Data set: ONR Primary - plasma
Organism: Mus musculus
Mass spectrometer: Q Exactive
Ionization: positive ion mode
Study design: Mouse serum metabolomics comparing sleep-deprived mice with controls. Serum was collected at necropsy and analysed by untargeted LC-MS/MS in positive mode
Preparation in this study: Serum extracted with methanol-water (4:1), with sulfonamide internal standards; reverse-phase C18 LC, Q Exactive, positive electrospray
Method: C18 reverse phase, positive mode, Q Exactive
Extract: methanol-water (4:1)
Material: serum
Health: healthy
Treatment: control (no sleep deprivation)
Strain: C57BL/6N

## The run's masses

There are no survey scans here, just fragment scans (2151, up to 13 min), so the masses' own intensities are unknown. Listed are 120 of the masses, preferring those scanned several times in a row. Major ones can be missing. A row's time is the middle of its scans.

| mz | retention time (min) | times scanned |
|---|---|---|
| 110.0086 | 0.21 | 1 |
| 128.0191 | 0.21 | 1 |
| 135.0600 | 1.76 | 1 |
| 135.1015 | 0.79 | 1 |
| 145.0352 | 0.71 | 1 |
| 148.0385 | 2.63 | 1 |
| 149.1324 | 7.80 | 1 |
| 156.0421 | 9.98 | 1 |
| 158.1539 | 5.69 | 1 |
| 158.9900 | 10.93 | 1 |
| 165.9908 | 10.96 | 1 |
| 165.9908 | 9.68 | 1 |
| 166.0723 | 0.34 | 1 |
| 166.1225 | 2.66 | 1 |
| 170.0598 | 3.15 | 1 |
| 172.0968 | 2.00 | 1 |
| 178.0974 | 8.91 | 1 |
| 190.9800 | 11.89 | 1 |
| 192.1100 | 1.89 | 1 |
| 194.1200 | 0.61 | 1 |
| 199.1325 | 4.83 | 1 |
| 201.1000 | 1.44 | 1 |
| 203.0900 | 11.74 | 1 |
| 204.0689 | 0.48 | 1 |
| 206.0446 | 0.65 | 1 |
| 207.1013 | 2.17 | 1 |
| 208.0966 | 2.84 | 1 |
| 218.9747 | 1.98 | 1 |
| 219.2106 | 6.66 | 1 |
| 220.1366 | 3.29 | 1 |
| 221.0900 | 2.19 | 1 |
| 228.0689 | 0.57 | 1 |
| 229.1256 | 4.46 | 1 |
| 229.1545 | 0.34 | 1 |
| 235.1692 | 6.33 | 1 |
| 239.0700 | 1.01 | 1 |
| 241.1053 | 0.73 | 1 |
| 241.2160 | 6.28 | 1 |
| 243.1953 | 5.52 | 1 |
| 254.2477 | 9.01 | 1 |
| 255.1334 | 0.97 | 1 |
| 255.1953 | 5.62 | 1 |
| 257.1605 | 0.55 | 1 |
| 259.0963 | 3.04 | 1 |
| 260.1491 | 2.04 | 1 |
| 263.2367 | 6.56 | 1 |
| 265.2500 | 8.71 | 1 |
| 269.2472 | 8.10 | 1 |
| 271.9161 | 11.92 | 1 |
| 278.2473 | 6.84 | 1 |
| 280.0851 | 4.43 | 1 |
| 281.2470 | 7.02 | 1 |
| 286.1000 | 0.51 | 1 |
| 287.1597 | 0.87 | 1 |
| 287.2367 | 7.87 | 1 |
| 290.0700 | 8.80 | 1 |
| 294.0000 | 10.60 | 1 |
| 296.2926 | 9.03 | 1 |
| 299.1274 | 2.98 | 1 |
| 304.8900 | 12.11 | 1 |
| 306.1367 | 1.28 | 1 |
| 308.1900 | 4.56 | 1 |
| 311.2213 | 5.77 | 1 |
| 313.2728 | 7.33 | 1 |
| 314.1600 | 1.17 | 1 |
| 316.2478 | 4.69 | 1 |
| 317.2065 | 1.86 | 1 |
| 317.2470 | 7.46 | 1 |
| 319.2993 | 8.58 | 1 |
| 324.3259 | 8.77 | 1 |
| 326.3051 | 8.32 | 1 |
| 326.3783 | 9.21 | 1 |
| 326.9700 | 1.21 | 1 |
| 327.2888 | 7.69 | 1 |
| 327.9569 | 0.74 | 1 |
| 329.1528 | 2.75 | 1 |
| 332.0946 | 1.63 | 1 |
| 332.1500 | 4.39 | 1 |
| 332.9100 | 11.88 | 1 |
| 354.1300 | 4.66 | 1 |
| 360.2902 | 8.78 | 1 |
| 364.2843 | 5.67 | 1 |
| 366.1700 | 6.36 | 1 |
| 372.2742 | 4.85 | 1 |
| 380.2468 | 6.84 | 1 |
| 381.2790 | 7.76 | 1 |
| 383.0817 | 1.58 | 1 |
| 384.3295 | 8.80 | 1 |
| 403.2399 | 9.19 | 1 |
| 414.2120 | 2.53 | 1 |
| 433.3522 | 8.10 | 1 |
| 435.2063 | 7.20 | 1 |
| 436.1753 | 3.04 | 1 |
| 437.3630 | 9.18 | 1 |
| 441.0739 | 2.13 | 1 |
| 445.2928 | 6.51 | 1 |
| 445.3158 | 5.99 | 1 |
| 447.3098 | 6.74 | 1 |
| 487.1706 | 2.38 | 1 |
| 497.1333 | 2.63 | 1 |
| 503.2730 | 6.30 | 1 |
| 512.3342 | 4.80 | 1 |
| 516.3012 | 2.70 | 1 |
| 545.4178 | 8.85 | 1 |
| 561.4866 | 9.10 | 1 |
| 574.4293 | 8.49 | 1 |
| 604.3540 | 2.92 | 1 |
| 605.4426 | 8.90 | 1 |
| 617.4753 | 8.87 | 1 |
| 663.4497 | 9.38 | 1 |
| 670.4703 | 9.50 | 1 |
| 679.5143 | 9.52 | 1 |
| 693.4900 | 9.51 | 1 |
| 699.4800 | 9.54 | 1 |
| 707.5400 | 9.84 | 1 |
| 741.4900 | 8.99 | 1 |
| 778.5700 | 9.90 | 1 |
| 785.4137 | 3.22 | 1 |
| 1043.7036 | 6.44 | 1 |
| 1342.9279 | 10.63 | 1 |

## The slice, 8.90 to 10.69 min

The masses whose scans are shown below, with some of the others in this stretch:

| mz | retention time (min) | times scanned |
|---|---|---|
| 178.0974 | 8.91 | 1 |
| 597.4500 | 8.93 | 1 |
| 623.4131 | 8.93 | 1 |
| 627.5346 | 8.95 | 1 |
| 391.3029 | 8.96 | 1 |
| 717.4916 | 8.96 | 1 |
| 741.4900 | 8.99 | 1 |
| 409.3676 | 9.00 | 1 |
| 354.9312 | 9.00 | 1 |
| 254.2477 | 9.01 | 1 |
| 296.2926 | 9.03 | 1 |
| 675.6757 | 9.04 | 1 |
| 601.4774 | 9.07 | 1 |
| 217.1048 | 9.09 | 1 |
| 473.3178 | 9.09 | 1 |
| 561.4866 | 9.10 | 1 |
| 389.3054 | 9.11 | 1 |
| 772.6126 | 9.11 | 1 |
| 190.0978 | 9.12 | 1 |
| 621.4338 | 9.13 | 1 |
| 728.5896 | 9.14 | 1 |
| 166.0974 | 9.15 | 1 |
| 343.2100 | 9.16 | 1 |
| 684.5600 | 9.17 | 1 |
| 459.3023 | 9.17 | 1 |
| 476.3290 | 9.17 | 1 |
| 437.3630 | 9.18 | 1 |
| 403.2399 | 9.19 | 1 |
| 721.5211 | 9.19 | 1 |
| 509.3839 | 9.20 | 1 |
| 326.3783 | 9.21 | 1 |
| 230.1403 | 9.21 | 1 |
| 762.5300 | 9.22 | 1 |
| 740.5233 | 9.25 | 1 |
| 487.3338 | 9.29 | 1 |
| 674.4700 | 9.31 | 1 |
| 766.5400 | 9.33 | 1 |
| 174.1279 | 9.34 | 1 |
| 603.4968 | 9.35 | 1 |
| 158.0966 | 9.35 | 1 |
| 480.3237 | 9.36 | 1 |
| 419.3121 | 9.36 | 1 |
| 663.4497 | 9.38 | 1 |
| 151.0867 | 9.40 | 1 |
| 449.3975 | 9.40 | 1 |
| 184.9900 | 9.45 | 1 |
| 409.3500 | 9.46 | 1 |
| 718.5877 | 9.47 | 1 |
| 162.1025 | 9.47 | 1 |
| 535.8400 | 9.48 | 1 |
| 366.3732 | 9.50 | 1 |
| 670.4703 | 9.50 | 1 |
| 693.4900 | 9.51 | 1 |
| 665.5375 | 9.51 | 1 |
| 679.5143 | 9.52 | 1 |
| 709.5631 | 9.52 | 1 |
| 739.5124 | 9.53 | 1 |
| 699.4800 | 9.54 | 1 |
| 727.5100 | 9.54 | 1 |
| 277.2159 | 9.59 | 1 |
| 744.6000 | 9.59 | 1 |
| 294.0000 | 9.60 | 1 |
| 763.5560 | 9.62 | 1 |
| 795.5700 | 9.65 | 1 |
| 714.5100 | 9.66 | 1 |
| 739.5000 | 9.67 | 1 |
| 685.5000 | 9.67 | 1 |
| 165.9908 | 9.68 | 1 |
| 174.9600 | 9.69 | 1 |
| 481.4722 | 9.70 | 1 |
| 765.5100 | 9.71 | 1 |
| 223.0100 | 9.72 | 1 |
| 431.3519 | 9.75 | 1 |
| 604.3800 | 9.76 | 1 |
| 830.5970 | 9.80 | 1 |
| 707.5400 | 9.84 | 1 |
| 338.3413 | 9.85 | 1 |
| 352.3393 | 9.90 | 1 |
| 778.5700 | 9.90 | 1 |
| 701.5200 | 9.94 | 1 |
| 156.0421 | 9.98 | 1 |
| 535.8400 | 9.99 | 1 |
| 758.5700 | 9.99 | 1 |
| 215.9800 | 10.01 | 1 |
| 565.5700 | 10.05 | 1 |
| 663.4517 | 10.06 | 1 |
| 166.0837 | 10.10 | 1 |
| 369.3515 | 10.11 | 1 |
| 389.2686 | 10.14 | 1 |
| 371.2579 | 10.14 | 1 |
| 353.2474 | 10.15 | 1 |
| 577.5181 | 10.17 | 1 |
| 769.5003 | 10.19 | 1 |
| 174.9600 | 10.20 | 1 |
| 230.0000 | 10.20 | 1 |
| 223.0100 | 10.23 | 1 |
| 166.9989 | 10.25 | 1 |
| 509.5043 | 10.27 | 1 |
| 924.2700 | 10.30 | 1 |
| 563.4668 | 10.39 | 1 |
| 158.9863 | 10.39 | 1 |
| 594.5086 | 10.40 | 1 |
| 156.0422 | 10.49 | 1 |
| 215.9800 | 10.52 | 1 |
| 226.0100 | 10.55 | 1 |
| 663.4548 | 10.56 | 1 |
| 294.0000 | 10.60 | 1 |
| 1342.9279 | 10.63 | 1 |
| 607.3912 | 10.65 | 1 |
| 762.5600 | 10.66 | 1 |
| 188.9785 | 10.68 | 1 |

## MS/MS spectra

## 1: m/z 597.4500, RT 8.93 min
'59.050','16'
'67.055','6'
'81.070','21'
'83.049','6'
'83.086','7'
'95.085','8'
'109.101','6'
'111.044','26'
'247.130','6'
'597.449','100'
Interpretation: Precursor ion composition C38H61O5+; no structure assigned.
Assigned peaks:
  59.050 = C3H7O+
  67.055 = C5H7+
  81.070 = C6H9+
  83.049 = C5H7O+
  83.086 = C6H11+
  95.085 = C7H11+
  109.101 = C8H13+
  111.044 = C6H7O2+
  597.449 = precursor

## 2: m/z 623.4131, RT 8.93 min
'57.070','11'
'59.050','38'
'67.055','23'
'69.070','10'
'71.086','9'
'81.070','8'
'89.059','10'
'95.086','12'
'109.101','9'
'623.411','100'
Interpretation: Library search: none. Candidate ion formulas, none certain: C35H59O9+ 0.17; C33H60NaO9+ 0.10. Small ions: 109.101 C8H13+, 95.086 C7H11+, 89.059 C4H9O2+, 81.070 C6H9+, 71.086 C5H11+, 69.070 C5H9+, 67.055 C5H7+, 59.050 C3H7O+, 57.070 C4H9+. Often a marker: 89.059 (polyethylene glycol unit); isomers are possible.

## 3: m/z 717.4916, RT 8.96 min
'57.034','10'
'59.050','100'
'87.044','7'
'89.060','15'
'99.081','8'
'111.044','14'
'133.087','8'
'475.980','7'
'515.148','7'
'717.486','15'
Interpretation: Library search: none. Candidate ion formulas, none certain: C35H74O12P+ 0.29; C42H69O9+ 0.25; C40H70NaO9+ 0.10. Small ions: 133.087 C6H13O3+, 111.044 C6H7O2+, 99.081 C6H11O+, 89.060 C4H9O2+, 87.044 C4H7O2+, 59.050 C3H7O+, 57.034 C3H5O+.

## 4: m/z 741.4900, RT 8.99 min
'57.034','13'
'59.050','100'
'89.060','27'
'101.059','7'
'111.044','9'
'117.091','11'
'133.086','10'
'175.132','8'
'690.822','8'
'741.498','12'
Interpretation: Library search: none. Candidate ion formulas, none certain: C42H70NaO9+ 0.46. Small ions: 133.086 C6H13O3+, 111.044 C6H7O2+, 101.059 C5H9O2+, 89.060 C4H9O2+, 59.050 C3H7O+, 57.034 C3H5O+. Often a marker: 89.060 (polyethylene glycol unit); isomers are possible.

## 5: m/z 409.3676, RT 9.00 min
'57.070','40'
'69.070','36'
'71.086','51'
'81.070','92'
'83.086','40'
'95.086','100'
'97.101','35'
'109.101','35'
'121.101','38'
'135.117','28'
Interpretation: Composition C26H49O3+; not identified further. Confidence 0.98.
Assigned peaks:
  57.070 = C4H9+
  69.070 = C5H9+
  71.086 = C5H11+
  81.070 = C6H9+
  83.086 = C6H11+
  95.086 = C7H11+
  97.101 = C7H13+
  109.101 = C8H13+
  121.101 = C9H13+
  135.117 = C10H15+

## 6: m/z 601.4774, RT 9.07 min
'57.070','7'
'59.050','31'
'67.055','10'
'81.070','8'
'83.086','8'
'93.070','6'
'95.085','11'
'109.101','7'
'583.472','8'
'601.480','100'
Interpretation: Likely formula C36H66O5 ([M+Na]+, ion C36H66NaO5+). Confidence 0.79.
Assigned peaks:
  57.070 = C4H9+
  59.050 = C3H7O+
  67.055 = C5H7+
  81.070 = C6H9+
  83.086 = C6H11+
  93.070 = C7H9+
  95.085 = C7H11+
  109.101 = C8H13+
  583.472 = C36H64NaO4+ (loss of H2O)
  601.480 = precursor
Ranked candidates for C36H66O5 [M+Na]+:
  CCCCCC=CCCC(CCCCCCCC(=O)O)OC(CCC=CCCCCC)CCCCCCCC(=O)O 0.08
  CCCCCCCCCCCCCC(O)C1CCC(C(O)CCCCCCCCCCCCC2=CC(C)OC2=O)O1 (in silico) 0.05
  none of these 0.87

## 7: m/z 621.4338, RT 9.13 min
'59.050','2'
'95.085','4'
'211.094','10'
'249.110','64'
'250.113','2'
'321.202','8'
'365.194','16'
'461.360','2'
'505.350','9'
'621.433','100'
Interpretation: Likely formula C34H62O8 ([M+Na]+, ion C34H62NaO8+). Confidence 0.95.
Assigned peaks:
  95.085 = C7H11+
  211.094 = C9H16NaO4+
  249.110 = C12H18NaO4+
  365.194 = C18H30NaO6+
  505.350 = C28H50NaO6+
  621.433 = precursor

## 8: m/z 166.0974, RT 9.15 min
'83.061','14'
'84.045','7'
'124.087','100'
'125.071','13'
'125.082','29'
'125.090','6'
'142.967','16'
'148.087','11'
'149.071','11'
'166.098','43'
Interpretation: Likely formula C8H11N3O ([M+H]+, ion C8H12N3O+). Confidence 0.96.
Assigned peaks:
  83.061 = C4H7N2+ (loss of C4H5NO)
  84.045 = C4H6NO+ (loss of C4H6N2)
  124.087 = C6H10N3+ (loss of C2H2O)
  125.071 = C6H9N2O+ (loss of C2H3N)
  148.087 = C8H10N3+ (loss of H2O)
  149.071 = C8H9N2O+ (loss of NH3)
  166.098 = precursor

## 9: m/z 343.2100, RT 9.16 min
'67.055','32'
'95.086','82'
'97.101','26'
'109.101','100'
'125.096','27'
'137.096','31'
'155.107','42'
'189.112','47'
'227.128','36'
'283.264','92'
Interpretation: Composition C18H31O6+; not identified further. Confidence 0.92.
Assigned peaks:
  67.055 = C5H7+
  95.086 = C7H11+
  97.101 = C7H13+
  109.101 = C8H13+
  125.096 = C8H13O+
  137.096 = C9H13O+
  155.107 = C9H15O2+
  189.112 = C9H17O4+
  227.128 = C12H19O4+

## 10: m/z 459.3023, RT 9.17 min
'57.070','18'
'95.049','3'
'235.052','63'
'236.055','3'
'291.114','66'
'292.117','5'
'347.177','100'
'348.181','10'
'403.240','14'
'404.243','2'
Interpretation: Likely formula C28H43O3P ([M+H]+, ion C28H44O3P+). Confidence 0.91. Likely class: Benzene and substituted derivatives.
Assigned peaks:
  57.070 = C4H9+
  235.052 = C12H12O3P+
  291.114 = C16H20O3P+
  347.177 = C20H28O3P+
  403.240 = C24H36O3P+ (loss of C4H8)
Ranked candidates for C28H43O3P [M+H]+:
  bis(2,4-ditert-butylphenyl) hydrogen phosphite, CC(C)(C)c1ccc(OP(O)Oc2ccc(C(C)(C)C)cc2C(C)(C)C)c(C(C)(C)C)c1 0.31
  bis(3,5-ditert-butylphenyl) hydrogen phosphite, CC(C)(C)c1cc(OP(O)Oc2cc(C(C)(C)C)cc(C(C)(C)C)c2)cc(C(C)(C)C)c1 0.03
  bis(3,4-ditert-butylphenyl) hydrogen phosphite, CC(C)(C)c1ccc(OP(O)Oc2ccc(C(C)(C)C)c(C(C)(C)C)c2)cc1C(C)(C)C 0.03
  none of these 0.63

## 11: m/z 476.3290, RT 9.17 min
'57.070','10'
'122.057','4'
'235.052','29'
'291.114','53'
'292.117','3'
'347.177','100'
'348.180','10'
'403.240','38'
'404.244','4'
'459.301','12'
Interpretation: Appears at about the same time as scan 10, and the two masses fit one molecule, C28H43O3P, as [M+H]+ there and [M+NH4]+ here. Tentatively bis(2,4-ditert-butylphenyl) hydrogen phosphite, CC(C)(C)c1ccc(OP(O)Oc2ccc(C(C)(C)C)cc2C(C)(C)C)c(C(C)(C)C)c1 (C28H43O3P, [M+NH4]+). Confidence 0.59. Likely class: Benzene and substituted derivatives.
Assigned peaks:
  57.070 = C4H9+
  235.052 = C12H12O3P+
  291.114 = C16H20O3P+
  347.177 = C20H28O3P+
  403.240 = C24H36O3P+ (loss of C4H11N)
  459.301 = C28H44O3P+ (loss of NH3)
Ranked candidates for C28H43O3P [M+NH4]+:
  bis(2,4-ditert-butylphenyl) hydrogen phosphite, CC(C)(C)c1ccc(OP(O)Oc2ccc(C(C)(C)C)cc2C(C)(C)C)c(C(C)(C)C)c1 0.59
  none of these 0.41

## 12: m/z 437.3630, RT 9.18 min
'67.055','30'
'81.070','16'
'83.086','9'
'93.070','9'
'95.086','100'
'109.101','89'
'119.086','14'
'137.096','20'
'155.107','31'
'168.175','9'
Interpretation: Likely formula C27H48O4 ([M+H]+, ion C27H49O4+). Confidence 0.96. Likely class: Fatty Acyls.
Assigned peaks:
  67.055 = C5H7+
  81.070 = C6H9+
  83.086 = C6H11+
  93.070 = C7H9+
  95.086 = C7H11+
  109.101 = C8H13+
  119.086 = C9H11+
  137.096 = C9H13O+
  155.107 = C9H15O2+
Ranked candidates for C27H48O4 [M+H]+:
  CCCCCCCCC=CCCCCCCCC(=O)OC1CC(=O)OC(C(C)C)C1C (in silico) 0.11
  none of these 0.89

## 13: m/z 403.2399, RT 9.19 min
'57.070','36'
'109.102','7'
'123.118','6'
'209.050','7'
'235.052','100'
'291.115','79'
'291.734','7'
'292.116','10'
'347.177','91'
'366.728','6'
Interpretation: Likely formula C24H35O3P ([M+H]+, ion C24H36O3P+). Confidence 0.96. Likely class: Benzene and substituted derivatives.
Assigned peaks:
  57.070 = C4H9+
  109.102 = C8H13+
  123.118 = C9H15+
  235.052 = C12H12O3P+
  291.115 = C16H20O3P+
  347.177 = C20H28O3P+ (loss of C4H8)
Ranked candidates for C24H35O3P [M+H]+:
  CC(C)(C)c1ccc(OP(O)Oc2ccc(C(C)(C)C)cc2C(C)(C)C)cc1 0.12
  CC(C)(C)c1ccc(OP(O)Oc2ccccc2C(C)(C)C)c(C(C)(C)C)c1 0.09
  CCCCOP(Oc1ccc(C(C)(C)C)cc1)Oc1ccc(C(C)(C)C)cc1 (in silico) 0.04
  none of these 0.75

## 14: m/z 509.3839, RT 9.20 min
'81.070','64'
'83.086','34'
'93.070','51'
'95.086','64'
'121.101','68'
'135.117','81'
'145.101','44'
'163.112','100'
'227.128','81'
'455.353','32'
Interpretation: Likely formula C30H52O6 ([M+H]+, ion C30H53O6+). Confidence 0.80. Likely class: Fatty Acyls.
Assigned peaks:
  81.070 = C6H9+
  83.086 = C6H11+
  93.070 = C7H9+
  95.086 = C7H11+
  121.101 = C9H13+
  135.117 = C10H15+
  145.101 = C11H13+
  163.112 = C11H15O+
  227.128 = C12H19O4+
  455.353 = C30H47O3+ (loss of 3 H2O)

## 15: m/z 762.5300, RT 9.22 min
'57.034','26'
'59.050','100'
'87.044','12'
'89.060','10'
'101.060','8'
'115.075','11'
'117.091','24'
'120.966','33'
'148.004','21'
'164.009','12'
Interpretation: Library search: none. No confident formula. Small ions: 117.091 C6H13O2+, 115.075 C6H11O2+, 101.060 C5H9O2+, 89.060 C4H9O2+, 87.044 C4H7O2+, 59.050 C3H7O+, 57.034 C3H5O+.

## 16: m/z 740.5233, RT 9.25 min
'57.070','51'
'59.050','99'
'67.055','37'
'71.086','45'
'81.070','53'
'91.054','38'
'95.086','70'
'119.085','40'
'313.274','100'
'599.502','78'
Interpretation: phosphatidylethanolamine; PE 36:4; C41H74NO8P; [M+H]+. Only the total of carbons and double bonds is known.
Assigned peaks:
  57.070 = C4H9+
  59.050 = C3H7O+
  67.055 = C5H7+
  71.086 = C5H11+
  81.070 = C6H9+
  91.054 = C7H7+
  95.086 = C7H11+
  119.085 = C9H11+
  313.274 = C19H37O3+
  599.502 = C39H67O4+

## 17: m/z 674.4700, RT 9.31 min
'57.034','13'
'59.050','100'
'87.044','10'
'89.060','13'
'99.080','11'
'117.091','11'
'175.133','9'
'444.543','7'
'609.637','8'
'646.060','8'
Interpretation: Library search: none. No confident formula. Small ions: 117.091 C6H13O2+, 99.080 C6H11O+, 89.060 C4H9O2+, 87.044 C4H7O2+, 59.050 C3H7O+, 57.034 C3H5O+.

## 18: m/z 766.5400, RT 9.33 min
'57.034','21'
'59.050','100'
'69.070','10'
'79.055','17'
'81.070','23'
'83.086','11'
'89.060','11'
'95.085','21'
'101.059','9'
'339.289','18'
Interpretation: Composition C43H77NO8P+; not identified further. Confidence 0.92. Likely class: Glycerophospholipids.
Assigned peaks:
  57.034 = C3H5O+
  59.050 = C3H7O+
  69.070 = C5H9+
  79.055 = C6H7+
  81.070 = C6H9+
  83.086 = C6H11+
  95.085 = C7H11+
  101.059 = C5H9O2+
  339.289 = C21H39O3+

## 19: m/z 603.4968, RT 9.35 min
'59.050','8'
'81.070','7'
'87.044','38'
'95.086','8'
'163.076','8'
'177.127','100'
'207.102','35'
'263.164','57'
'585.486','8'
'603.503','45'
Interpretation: Ion C38H67O5+; neutral C38H66O5, RDBE 6; structure open.
Assigned peaks:
  59.050 = C3H7O+
  81.070 = C6H9+
  87.044 = C4H7O2+
  95.086 = C7H11+
  163.076 = C10H11O2+
  177.127 = C12H17O+
  207.102 = C12H15O3+
  263.164 = C16H23O3+
  585.486 = C38H65O4+ (loss of H2O)
  603.503 = precursor

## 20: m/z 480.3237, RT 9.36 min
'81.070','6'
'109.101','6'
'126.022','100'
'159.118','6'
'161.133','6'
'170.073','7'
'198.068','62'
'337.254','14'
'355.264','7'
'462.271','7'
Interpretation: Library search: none. No confident formula. Small ions: 161.133 C12H17+, 109.101 C8H13+, 81.070 C6H9+.

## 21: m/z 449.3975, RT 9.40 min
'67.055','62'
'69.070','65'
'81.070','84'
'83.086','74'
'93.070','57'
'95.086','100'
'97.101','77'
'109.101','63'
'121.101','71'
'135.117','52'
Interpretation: Composition C29H53O3+; not identified further. Confidence 0.99.
Assigned peaks:
  67.055 = C5H7+
  69.070 = C5H9+
  81.070 = C6H9+
  83.086 = C6H11+
  93.070 = C7H9+
  95.086 = C7H11+
  97.101 = C7H13+
  109.101 = C8H13+
  121.101 = C9H13+
  135.117 = C10H15+

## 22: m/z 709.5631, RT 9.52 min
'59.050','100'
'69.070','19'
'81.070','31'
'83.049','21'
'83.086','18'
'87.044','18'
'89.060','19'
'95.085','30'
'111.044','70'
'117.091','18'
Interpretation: Best ion formula, uncertain: C42H77O8+. Confidence 0.70.
Assigned peaks:
  59.050 = C3H7O+
  69.070 = C5H9+
  81.070 = C6H9+
  83.049 = C5H7O+
  83.086 = C6H11+
  87.044 = C4H7O2+
  95.085 = C7H11+
  111.044 = C6H7O2+
  117.091 = C6H13O2+

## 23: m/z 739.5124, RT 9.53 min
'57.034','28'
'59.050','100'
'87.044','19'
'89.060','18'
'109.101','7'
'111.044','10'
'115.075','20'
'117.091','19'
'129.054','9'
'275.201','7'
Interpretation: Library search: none. Candidate ion formulas, none certain: C45H71O8+ 0.21; C38H76O11P+ 0.18. Small ions: 129.054 C6H9O3+, 117.091 C6H13O2+, 115.075 C6H11O2+, 111.044 C6H7O2+, 109.101 C8H13+, 89.060 C4H9O2+, 87.044 C4H7O2+, 59.050 C3H7O+, 57.034 C3H5O+. Often a marker: 89.060 (polyethylene glycol unit); isomers are possible.

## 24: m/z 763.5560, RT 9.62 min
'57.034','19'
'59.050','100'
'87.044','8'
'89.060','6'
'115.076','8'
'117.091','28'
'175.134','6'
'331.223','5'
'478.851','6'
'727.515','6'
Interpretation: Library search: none. No confident formula. Small ions: 117.091 C6H13O2+, 115.076 C6H11O2+, 89.060 C4H9O2+, 87.044 C4H7O2+, 59.050 C3H7O+, 57.034 C3H5O+.

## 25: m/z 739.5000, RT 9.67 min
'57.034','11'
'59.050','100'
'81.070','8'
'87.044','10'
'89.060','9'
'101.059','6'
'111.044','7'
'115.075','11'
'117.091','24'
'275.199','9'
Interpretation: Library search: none. No confident formula. Small ions: 117.091 C6H13O2+, 115.075 C6H11O2+, 111.044 C6H7O2+, 89.060 C4H9O2+, 87.044 C4H7O2+, 81.070 C6H9+, 59.050 C3H7O+, 57.034 C3H5O+.

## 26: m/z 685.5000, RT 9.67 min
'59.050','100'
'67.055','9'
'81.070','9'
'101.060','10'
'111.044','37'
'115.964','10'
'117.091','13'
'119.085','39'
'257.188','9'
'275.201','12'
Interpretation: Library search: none. Candidate ion formulas, none certain: C37H69N2O9+ 0.40; C40H70NaO7+ 0.35. Small ions: 119.085 C9H11+, 117.091 C6H13O2+, 111.044 C6H7O2+, 101.060 C5H9O2+, 81.070 C6H9+, 67.055 C5H7+, 59.050 C3H7O+.

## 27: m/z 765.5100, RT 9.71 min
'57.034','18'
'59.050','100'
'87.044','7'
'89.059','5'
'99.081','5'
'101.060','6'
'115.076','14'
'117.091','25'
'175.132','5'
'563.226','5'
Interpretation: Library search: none. No confident formula. Small ions: 117.091 C6H13O2+, 115.076 C6H11O2+, 101.060 C5H9O2+, 89.059 C4H9O2+, 87.044 C4H7O2+, 59.050 C3H7O+, 57.034 C3H5O+.

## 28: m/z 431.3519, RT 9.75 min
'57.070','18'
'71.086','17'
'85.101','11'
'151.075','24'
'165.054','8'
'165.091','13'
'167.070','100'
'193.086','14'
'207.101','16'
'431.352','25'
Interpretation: Composition C28H47O3+; not identified further. Confidence 0.99. Likely class: Prenol lipids.
Assigned peaks:
  57.070 = C4H9+
  71.086 = C5H11+
  85.101 = C6H13+
  151.075 = C9H11O2+
  165.054 = C9H9O3+
  165.091 = C10H13O2+
  167.070 = C9H11O3+
  193.086 = C11H13O3+
  207.101 = C12H15O3+
  431.352 = precursor

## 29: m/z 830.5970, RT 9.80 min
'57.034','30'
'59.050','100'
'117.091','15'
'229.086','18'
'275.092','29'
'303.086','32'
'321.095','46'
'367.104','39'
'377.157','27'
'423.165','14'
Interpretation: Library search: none. No confident formula. Small ions: 117.091 C6H13O2+, 59.050 C3H7O+, 57.034 C3H5O+.

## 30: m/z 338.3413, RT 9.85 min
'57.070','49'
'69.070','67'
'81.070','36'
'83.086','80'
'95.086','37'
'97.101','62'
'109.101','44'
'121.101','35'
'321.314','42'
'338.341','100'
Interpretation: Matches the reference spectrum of FA 22:1 amide: C22H43NO, ion [M+H]+. (fatty acid amide).
Assigned peaks:
  57.070 = C4H9+
  69.070 = C5H9+
  81.070 = C6H9+
  83.086 = C6H11+
  95.086 = C7H11+
  97.101 = C7H13+
  109.101 = C8H13+
  121.101 = C9H13+
  321.314 = C22H41O+ (loss of NH3)
  338.341 = precursor

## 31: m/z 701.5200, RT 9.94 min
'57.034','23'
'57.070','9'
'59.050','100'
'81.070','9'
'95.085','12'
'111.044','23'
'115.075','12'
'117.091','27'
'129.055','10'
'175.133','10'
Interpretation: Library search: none. Candidate ion formulas, none certain: C39H73O10+ 0.71. The first would be C39H72O10 as [M+H]+. Assuming C39H73O10+: assigned product ions: 175.133 C9H19O3+, 129.055 C6H9O3+, 117.091 C6H13O2+, 115.075 C6H11O2+, 111.044 C6H7O2+, 95.085 C7H11+, 81.070 C6H9+, 59.050 C3H7O+, 57.070 C4H9+, 57.034 C3H5O+.

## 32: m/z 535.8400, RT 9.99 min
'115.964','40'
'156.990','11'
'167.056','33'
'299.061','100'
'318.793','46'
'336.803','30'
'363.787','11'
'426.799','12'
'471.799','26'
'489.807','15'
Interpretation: Reads as inorganic or metal-containing ion. Confidence 0.65.

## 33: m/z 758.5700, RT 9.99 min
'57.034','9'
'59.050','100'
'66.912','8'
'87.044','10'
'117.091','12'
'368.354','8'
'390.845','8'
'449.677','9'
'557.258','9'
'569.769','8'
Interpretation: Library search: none. Candidate ion formulas, none certain: C42H81NO8P+ 0.40. Small ions: 117.091 C6H13O2+, 87.044 C4H7O2+, 59.050 C3H7O+, 57.034 C3H5O+.

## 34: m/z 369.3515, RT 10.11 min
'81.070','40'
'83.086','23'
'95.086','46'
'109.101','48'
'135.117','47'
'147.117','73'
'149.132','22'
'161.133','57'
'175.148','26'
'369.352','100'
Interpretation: Composition C27H45+; not identified further. Confidence 1.00. Likely class: Steroids and steroid derivatives.
Assigned peaks:
  81.070 = C6H9+
  83.086 = C6H11+
  95.086 = C7H11+
  109.101 = C8H13+
  135.117 = C10H15+
  147.117 = C11H15+
  149.132 = C11H17+
  161.133 = C12H17+
  175.148 = C13H19+
  369.352 = precursor

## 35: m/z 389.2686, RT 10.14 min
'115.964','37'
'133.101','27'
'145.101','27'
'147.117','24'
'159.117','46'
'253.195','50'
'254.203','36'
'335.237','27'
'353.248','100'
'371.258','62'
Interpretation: Composition C24H37O4+; not identified further. Confidence 1.00. Likely class: Steroids and steroid derivatives.
Assigned peaks:
  133.101 = C10H13+
  145.101 = C11H13+
  147.117 = C11H15+
  159.117 = C12H15+
  253.195 = C19H25+
  254.203 = C19H26+•
  335.237 = C24H31O+ (loss of 3 H2O)
  353.248 = C24H33O2+ (loss of 2 H2O)
  371.258 = C24H35O3+ (loss of H2O)

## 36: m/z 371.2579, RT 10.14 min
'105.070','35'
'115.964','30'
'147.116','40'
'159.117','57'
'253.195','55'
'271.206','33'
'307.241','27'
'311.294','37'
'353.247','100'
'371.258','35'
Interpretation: Composition C24H35O3+; not identified further. Confidence 1.00. Likely class: Steroids and steroid derivatives.
Assigned peaks:
  105.070 = C8H9+
  147.116 = C11H15+
  159.117 = C12H15+
  253.195 = C19H25+
  271.206 = C19H27O+
  307.241 = C23H31+ (loss of CH2O2 + H2O)
  353.247 = C24H33O2+ (loss of H2O)
  371.258 = precursor

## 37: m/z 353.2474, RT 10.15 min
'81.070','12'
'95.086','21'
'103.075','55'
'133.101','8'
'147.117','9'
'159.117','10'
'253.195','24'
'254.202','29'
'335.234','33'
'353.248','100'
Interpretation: Composition C24H33O2+; not identified further. Confidence 0.99. Likely class: Steroids and steroid derivatives.
Assigned peaks:
  81.070 = C6H9+
  95.086 = C7H11+
  103.075 = C5H11O2+
  133.101 = C10H13+
  147.117 = C11H15+
  159.117 = C12H15+
  253.195 = C19H25+
  254.202 = C19H26+•
  353.248 = precursor
Ranked candidates:
  CC(C=CC(=O)O)C1C=CC2C3C(O)CC4CC(O)CCC4(C)C3CCC12C as [M+H-2H2O]+ (in silico) 0.18
  3beta-Hydroxychola-5,16,22-trien-24-oic Acid, CC(C=CC(=O)O)C1=CCC2C3CC=C4CC(O)CCC4(C)C3CCC12C as [M+H-H2O]+ 0.03
  none of these 0.79

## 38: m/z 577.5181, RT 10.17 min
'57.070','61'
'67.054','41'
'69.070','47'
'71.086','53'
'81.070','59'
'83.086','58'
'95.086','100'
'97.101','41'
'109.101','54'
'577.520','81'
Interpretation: Best ion formula, uncertain: C37H69O4+.
Assigned peaks:
  57.070 = C4H9+
  67.054 = C5H7+
  69.070 = C5H9+
  71.086 = C5H11+
  81.070 = C6H9+
  83.086 = C6H11+
  95.086 = C7H11+
  97.101 = C7H13+
  109.101 = C8H13+
  577.520 = precursor

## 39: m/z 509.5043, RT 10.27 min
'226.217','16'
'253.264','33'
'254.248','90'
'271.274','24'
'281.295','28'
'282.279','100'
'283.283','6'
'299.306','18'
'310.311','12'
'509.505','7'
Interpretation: Likely formula C32H64N2O2 ([M+H]+, ion C32H65N2O2+). Confidence 0.94. Likely class: Fatty Acyls.
Assigned peaks:
  226.217 = C14H28NO+
  253.264 = C16H33N2+
  254.248 = C16H32NO+
  271.274 = C16H35N2O+
  281.295 = C18H37N2+
  282.279 = C18H36NO+
  299.306 = C18H39N2O+
  310.311 = C20H40NO+
  509.505 = precursor
Ranked candidates for C32H64N2O2 [M+H]+:
  N-[2-(tetradecanoylamino)ethyl]hexadecanamide, CCCCCCCCCCCCCCCC(=O)NCCNC(=O)CCCCCCCCCCCCC 0.50
  none of these 0.50

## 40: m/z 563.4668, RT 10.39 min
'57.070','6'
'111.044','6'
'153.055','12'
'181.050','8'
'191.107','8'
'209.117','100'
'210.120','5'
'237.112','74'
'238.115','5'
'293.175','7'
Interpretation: Composition C35H63O5+; not identified further. Confidence 0.98.
Assigned peaks:
  57.070 = C4H9+
  111.044 = C6H7O2+
  153.055 = C8H9O3+
  181.050 = C9H9O4+
  191.107 = C12H15O2+
  209.117 = C12H17O3+
  237.112 = C13H17O4+
  293.175 = C17H25O4+

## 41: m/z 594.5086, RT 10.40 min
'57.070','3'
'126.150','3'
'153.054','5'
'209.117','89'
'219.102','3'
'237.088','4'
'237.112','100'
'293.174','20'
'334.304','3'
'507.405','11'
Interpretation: Formula only (level 4): C36H64O5, [M+NH4]+.
Assigned peaks:
  153.054 = C8H9O3+
  209.117 = C12H17O3+
  237.112 = C13H17O4+
  293.174 = C17H25O4+
  507.405 = C31H55O5+ (loss of C5H13N)

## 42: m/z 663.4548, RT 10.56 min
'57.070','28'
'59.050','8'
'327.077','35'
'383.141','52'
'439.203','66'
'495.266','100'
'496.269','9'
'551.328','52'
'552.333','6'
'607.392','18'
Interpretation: Composition C42H64O4P+; not identified further. Confidence 0.95. Likely class: Organic phosphoric acids and derivatives.
Assigned peaks:
  57.070 = C4H9+
  59.050 = C3H7O+
  327.077 = C18H16O4P+
  383.141 = C22H24O4P+
  439.203 = C26H32O4P+
  495.266 = C30H40O4P+
  551.328 = C34H48O4P+
  607.392 = C38H56O4P+ (loss of C4H8)

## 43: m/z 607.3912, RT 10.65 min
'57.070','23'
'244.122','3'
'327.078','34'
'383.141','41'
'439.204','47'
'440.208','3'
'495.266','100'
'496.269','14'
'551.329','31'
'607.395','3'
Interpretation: Likely formula C38H55O4P ([M+H]+, ion C38H56O4P+). Confidence 0.97. Likely class: Organic phosphoric acids and derivatives.
Assigned peaks:
  57.070 = C4H9+
  327.078 = C18H16O4P+
  383.141 = C22H24O4P+
  439.204 = C26H32O4P+
  495.266 = C30H40O4P+
  551.329 = C34H48O4P+ (loss of C4H8)
  607.395 = precursor
Ranked candidates for C38H55O4P [M+H]+:
  CC(C)(C)c1ccc(OP(=O)(Oc2ccc(C(C)(C)C)cc2C(C)(C)C)Oc2ccc(C(C)(C)C)cc2C(C)(C)C)cc1 (in silico) 0.15
  (2-tert-butylphenyl) bis(2,4-ditert-butylphenyl) phosphate, CC(C)(C)c1ccc(OP(=O)(Oc2ccccc2C(C)(C)C)Oc2ccc(C(C)(C)C)cc2C(C)(C)C)c(C(C)(C)C)c1 0.14
  none of these 0.71

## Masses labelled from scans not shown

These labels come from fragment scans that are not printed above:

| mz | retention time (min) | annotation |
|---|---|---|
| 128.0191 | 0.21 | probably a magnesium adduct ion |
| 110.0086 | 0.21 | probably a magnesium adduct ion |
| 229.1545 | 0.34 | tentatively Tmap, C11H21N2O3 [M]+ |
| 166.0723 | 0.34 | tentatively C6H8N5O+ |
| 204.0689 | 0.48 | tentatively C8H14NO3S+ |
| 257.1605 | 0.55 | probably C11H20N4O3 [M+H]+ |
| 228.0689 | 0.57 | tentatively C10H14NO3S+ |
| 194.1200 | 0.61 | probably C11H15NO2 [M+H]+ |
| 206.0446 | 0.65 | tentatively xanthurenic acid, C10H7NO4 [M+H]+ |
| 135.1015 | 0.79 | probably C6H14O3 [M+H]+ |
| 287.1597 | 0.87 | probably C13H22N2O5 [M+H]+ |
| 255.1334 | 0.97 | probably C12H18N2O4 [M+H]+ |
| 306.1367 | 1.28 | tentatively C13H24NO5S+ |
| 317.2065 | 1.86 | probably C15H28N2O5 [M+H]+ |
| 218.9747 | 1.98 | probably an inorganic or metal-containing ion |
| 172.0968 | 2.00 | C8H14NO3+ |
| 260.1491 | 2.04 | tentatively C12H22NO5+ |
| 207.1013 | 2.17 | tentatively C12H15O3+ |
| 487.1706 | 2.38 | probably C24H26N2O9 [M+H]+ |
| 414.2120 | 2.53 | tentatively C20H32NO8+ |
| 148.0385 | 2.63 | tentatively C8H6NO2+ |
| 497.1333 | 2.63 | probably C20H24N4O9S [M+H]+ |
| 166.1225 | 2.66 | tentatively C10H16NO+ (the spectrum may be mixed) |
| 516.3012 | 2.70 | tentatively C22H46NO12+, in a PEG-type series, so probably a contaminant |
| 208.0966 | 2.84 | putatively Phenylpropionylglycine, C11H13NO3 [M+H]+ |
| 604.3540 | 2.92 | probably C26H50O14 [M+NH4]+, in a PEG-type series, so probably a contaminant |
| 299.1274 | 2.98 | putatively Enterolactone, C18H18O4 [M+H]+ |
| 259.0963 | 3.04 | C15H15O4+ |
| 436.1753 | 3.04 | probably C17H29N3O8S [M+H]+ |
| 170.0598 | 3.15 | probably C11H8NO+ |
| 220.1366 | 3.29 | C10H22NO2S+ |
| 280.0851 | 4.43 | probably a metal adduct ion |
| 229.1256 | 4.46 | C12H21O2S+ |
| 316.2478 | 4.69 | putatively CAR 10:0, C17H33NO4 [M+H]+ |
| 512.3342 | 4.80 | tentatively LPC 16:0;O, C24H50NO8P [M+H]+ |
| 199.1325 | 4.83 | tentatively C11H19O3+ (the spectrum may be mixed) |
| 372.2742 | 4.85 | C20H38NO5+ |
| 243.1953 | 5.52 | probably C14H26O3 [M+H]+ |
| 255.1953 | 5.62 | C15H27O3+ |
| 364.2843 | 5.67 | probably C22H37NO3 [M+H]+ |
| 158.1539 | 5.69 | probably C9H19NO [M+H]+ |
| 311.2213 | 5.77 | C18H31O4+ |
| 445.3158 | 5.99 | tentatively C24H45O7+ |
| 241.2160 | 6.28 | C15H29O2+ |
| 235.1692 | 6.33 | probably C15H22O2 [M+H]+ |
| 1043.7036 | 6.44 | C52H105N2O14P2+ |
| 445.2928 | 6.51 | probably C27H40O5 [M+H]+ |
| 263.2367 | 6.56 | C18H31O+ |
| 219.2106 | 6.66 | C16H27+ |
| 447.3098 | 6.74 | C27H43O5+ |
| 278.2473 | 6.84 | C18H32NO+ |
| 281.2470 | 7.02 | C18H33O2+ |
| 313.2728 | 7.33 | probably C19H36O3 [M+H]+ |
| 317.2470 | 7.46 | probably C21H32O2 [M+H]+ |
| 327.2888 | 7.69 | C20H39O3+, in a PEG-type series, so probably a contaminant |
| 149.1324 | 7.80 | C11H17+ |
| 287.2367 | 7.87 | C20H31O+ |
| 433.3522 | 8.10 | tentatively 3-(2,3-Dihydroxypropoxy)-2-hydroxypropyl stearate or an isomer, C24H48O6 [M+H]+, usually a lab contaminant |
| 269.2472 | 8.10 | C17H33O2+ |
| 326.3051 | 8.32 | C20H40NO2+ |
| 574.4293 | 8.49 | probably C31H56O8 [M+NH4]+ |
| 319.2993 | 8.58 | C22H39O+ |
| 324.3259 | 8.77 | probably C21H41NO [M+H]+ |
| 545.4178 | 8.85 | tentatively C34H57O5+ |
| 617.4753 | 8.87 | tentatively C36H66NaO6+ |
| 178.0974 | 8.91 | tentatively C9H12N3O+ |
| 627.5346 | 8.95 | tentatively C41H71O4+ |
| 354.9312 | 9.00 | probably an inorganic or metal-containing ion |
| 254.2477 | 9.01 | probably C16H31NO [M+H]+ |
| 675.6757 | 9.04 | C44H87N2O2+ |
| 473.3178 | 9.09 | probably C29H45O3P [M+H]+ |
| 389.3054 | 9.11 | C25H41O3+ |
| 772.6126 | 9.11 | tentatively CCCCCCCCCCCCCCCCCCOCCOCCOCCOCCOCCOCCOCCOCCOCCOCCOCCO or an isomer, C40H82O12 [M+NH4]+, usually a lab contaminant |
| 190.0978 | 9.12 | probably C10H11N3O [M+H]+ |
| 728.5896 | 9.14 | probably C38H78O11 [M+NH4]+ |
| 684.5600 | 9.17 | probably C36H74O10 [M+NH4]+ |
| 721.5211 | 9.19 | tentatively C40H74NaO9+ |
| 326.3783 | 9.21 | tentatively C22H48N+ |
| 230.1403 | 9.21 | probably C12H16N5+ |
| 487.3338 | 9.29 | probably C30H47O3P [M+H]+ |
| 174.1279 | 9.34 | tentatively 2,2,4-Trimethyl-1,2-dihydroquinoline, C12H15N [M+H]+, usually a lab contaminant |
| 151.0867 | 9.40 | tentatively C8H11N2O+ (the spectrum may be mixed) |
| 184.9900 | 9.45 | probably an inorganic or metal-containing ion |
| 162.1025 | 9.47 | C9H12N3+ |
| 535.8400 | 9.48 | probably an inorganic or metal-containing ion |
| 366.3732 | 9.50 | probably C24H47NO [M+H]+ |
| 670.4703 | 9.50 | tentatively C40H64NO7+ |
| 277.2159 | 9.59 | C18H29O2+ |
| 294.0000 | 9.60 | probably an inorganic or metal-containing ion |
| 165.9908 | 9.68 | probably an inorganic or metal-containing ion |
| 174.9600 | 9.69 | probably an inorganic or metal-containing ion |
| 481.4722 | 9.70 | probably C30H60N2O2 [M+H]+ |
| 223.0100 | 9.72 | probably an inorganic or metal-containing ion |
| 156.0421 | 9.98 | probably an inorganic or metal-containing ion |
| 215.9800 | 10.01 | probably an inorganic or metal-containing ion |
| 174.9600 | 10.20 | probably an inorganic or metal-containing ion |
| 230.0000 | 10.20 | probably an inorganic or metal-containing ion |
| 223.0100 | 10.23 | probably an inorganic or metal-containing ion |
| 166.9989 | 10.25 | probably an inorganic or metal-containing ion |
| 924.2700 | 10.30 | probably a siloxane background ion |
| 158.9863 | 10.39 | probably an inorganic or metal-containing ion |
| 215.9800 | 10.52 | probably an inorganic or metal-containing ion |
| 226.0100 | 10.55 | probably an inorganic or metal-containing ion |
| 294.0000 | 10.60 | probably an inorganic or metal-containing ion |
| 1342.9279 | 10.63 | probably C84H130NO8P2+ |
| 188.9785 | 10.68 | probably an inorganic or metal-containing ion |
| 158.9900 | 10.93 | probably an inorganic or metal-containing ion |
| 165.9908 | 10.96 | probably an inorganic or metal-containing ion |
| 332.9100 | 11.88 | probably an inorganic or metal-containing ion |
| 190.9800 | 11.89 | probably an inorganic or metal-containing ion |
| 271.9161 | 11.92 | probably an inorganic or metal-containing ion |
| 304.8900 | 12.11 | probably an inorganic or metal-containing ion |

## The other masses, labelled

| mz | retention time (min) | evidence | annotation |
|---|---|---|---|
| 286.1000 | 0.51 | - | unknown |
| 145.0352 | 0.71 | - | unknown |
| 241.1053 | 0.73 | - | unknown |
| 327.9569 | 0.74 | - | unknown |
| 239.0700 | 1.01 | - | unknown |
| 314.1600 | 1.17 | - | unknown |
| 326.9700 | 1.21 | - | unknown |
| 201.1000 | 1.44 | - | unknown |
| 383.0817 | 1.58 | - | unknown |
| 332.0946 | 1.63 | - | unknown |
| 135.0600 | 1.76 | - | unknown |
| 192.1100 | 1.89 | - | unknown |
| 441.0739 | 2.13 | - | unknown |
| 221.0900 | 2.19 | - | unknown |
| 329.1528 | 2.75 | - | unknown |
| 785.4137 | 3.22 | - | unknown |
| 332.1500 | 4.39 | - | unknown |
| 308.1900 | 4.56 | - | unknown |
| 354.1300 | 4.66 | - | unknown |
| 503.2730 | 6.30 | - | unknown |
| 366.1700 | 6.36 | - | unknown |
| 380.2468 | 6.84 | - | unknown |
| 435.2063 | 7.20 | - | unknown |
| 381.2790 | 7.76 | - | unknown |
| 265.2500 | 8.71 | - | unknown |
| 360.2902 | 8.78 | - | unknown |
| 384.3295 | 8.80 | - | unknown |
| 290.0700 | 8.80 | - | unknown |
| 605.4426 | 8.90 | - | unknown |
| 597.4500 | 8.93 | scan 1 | C38H61O5+ |
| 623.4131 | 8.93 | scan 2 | unknown |
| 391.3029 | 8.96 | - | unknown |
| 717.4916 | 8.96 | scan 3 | unknown |
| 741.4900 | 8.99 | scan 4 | unknown |
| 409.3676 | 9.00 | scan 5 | C26H49O3+ |
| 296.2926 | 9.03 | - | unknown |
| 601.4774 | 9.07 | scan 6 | probably C36H66O5 [M+Na]+ |
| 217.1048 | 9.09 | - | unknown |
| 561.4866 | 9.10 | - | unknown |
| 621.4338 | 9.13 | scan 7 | probably C34H62O8 [M+Na]+ |
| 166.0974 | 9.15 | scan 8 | probably C8H11N3O [M+H]+ |
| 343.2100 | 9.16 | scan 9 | C18H31O6+ |
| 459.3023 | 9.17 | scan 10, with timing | probably [M+H]+ of the molecule that gives 476.3290 (C28H43O3P), usually a lab contaminant |
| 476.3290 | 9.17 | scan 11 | tentatively bis(2,4-ditert-butylphenyl) hydrogen phosphite, C28H43O3P [M+NH4]+, usually a lab contaminant |
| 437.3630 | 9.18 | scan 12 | probably C27H48O4 [M+H]+ |
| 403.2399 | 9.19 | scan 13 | probably C24H35O3P [M+H]+ |
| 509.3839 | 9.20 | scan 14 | probably C30H52O6 [M+H]+ |
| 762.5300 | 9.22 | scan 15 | unknown |
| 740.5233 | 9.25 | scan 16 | PE 36:4, C41H74NO8P [M+H]+ |
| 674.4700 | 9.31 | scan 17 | unknown |
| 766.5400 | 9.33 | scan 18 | C43H77NO8P+ |
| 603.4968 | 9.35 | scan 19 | C38H67O5+ |
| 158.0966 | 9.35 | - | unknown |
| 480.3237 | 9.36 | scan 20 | unknown |
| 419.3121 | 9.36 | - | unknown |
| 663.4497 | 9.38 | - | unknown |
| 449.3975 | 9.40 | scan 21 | C29H53O3+ |
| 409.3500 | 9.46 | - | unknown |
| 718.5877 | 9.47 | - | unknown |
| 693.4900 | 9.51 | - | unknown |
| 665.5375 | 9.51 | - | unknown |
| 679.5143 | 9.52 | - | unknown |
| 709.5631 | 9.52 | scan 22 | tentatively C42H77O8+ |
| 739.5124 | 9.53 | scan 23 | unknown |
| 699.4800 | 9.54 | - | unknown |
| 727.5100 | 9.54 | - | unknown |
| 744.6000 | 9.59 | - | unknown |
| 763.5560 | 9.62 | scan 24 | unknown |
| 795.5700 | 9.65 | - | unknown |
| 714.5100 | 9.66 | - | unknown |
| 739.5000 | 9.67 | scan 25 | unknown |
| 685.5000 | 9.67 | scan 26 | unknown |
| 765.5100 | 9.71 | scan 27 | unknown |
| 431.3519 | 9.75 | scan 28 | C28H47O3+ |
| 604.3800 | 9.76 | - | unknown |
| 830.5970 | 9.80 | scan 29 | unknown |
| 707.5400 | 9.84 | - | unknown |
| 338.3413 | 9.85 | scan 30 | putatively FA 22:1 amide, C22H43NO [M+H]+, usually a lab contaminant |
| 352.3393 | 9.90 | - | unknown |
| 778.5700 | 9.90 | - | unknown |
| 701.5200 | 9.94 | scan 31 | unknown |
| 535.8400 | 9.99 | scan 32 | probably an inorganic or metal-containing ion |
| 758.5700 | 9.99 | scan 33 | unknown |
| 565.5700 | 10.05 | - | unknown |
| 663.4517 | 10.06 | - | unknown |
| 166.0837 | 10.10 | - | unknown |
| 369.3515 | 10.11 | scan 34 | C27H45+ |
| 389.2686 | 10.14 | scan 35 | C24H37O4+ |
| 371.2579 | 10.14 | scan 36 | C24H35O3+ |
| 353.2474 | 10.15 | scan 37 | C24H33O2+ |
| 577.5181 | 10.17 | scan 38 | tentatively C37H69O4+ |
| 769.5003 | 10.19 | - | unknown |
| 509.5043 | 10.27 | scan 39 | probably C32H64N2O2 [M+H]+ |
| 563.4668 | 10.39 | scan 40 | C35H63O5+ |
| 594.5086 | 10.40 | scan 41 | probably C36H64O5 [M+NH4]+ |
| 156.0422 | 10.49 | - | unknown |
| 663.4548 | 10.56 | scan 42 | C42H64O4P+ |
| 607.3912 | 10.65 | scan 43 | probably C38H55O4P [M+H]+ |
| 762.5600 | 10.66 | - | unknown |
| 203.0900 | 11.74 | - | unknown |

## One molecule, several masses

- At 9.17 min, 2 masses probably come from one molecule, tentatively bis(2,4-ditert-butylphenyl) hydrogen phosphite (C28H43O3P), usually a lab contaminant: 476.3290 [M+NH4]+ and 459.3023 [M+H]+.